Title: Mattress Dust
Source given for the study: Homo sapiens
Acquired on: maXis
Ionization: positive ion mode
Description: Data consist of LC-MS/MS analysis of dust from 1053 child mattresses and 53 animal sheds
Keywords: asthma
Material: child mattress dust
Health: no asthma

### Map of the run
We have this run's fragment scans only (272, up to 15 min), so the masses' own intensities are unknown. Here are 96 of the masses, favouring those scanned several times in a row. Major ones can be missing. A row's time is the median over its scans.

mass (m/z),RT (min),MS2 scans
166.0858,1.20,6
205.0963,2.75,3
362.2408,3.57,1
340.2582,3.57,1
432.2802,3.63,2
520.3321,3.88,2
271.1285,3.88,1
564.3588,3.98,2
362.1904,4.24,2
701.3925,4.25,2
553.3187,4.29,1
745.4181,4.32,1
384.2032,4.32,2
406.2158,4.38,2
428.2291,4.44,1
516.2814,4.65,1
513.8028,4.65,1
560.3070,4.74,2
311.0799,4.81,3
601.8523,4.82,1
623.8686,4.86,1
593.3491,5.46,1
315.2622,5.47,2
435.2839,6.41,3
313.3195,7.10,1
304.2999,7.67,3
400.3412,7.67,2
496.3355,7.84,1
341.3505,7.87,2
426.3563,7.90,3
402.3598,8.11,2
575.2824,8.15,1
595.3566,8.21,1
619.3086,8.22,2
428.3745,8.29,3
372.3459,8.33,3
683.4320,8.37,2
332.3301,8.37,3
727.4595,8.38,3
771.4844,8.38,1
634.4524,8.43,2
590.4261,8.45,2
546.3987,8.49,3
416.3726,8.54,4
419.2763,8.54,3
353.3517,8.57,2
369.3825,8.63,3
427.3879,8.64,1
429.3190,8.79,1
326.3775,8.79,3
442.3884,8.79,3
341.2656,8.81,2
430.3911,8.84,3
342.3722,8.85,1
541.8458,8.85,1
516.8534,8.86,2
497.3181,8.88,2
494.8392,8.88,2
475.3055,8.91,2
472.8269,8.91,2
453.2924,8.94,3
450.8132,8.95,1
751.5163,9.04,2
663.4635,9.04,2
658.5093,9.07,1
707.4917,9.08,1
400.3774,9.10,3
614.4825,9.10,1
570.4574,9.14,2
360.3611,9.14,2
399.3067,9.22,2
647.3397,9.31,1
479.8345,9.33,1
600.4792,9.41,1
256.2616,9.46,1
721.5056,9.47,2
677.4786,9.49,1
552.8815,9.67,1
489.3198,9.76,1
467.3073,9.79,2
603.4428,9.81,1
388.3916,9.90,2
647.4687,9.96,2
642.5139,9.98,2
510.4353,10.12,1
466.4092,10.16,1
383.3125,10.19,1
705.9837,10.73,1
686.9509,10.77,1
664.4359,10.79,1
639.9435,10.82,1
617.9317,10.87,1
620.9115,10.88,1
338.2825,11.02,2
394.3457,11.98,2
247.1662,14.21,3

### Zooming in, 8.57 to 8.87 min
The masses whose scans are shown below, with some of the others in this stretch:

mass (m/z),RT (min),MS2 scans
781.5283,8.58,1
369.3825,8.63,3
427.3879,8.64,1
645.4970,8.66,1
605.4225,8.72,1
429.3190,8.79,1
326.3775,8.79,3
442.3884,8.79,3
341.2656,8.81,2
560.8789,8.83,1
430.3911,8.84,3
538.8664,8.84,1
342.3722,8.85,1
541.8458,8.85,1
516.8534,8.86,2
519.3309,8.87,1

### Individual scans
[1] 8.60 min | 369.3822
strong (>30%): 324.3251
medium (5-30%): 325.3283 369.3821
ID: Likely Stearamidopropyl dimethylamine, CCCCCCCCCCCCCCCCCC(=O)NCCCN(C)C or a close isomer (C23H48N2O, [M+H]+). Class: Fatty Acyls.
Peak assignments: 369.3821: precursor; 324.3251: C21H42NO+ (loss of C2H7N)

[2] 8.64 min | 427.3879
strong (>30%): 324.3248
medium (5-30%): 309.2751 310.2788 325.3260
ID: Tentatively carboxymethyl-dimethyl-[3-(octadecanoylamino)propyl]azanium, CCCCCCCCCCCCCCCCCC(=O)NCCC[N+](C)(C)CC(=O)[O-] or a related isomer (C25H50N2O3, [M+H]+).
Peak assignments: 324.3248: C21H42NO+ (loss of C4H9NO2); 309.2751: C20H37O2+ (loss of C5H14N2O)

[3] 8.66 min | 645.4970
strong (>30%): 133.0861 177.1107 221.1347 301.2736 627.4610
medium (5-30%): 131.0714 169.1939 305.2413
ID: Small ions: 169.1939 C12H25+. Formula candidates: C35H70N2O6P+ 0.16. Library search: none.

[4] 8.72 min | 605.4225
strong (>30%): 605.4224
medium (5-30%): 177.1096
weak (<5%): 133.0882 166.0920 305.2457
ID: Tentative composition C30H62NaO10+. A better scan would help confirm this.

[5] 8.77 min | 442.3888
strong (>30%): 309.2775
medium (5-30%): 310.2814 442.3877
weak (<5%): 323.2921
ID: Tentative composition C26H52NO4+. A better scan would help confirm this.
Peak assignments: 442.3877: precursor; 323.2921: C21H39O2+ (loss of C5H13NO2); 309.2775: C20H37O2+ (loss of C6H15NO2)

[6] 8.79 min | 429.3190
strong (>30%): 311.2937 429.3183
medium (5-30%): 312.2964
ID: Likely Laureth-5, CCCCCCCCCCCCOCCOCCOCCOCCOCCO or a close isomer (C22H46O6, [M+Na]+). Class: Organooxygen compounds. This ion alone may not settle the call.
Peak assignments: 429.3183: precursor; 311.2937: C20H39O2+

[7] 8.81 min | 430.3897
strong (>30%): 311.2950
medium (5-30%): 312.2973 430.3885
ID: Tentatively bis(2-hydroxyethyl)-methyl-(2-octadecanoyloxyethyl)azanium, CCCCCCCCCCCCCCCCCC(=O)OCC[N+](C)(CCO)CCO or a related isomer (C25H52NO4, [M]+).
Peak assignments: 430.3885: precursor; 311.2950: C20H39O2+ (loss of C5H13NO2)

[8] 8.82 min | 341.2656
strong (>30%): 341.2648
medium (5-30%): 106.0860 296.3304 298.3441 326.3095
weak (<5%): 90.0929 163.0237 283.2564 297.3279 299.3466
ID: Small ions: 106.0860 C4H12NO2+, 90.0929 C4H12NO+. No formula scored well. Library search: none.

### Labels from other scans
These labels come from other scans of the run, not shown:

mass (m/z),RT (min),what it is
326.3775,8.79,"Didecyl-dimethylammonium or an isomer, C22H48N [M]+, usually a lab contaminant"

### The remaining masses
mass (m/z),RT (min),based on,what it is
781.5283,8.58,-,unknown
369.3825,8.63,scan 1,"likely Stearamidopropyl dimethylamine or an isomer, C23H48N2O [M+H]+, usually a lab contaminant"
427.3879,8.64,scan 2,"tentatively carboxymethyl-dimethyl-[3-(octadecanoylamino)propyl]azanium or an isomer, C25H50N2O3 [M+H]+, usually a lab contaminant"
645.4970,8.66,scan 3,unknown
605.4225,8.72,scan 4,tentatively C30H62NaO10+
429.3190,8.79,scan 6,"likely Laureth-5 or an isomer, C22H46O6 [M+Na]+, usually a lab contaminant"
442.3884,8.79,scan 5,tentatively C26H52NO4+
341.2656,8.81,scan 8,unknown
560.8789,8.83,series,"probably a PEG-type polymer or detergent, in a series with steps of C2H4O"
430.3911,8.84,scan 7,"tentatively bis(2-hydroxyethyl)-methyl-(2-octadecanoyloxyethyl)azanium or an isomer, C25H52NO4 [M]+, usually a lab contaminant"
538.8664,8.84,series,"probably a PEG-type polymer or detergent, in a series with steps of C2H4O"
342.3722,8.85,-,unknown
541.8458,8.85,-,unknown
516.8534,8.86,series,"probably a PEG-type polymer or detergent, in a series with steps of C2H4O"
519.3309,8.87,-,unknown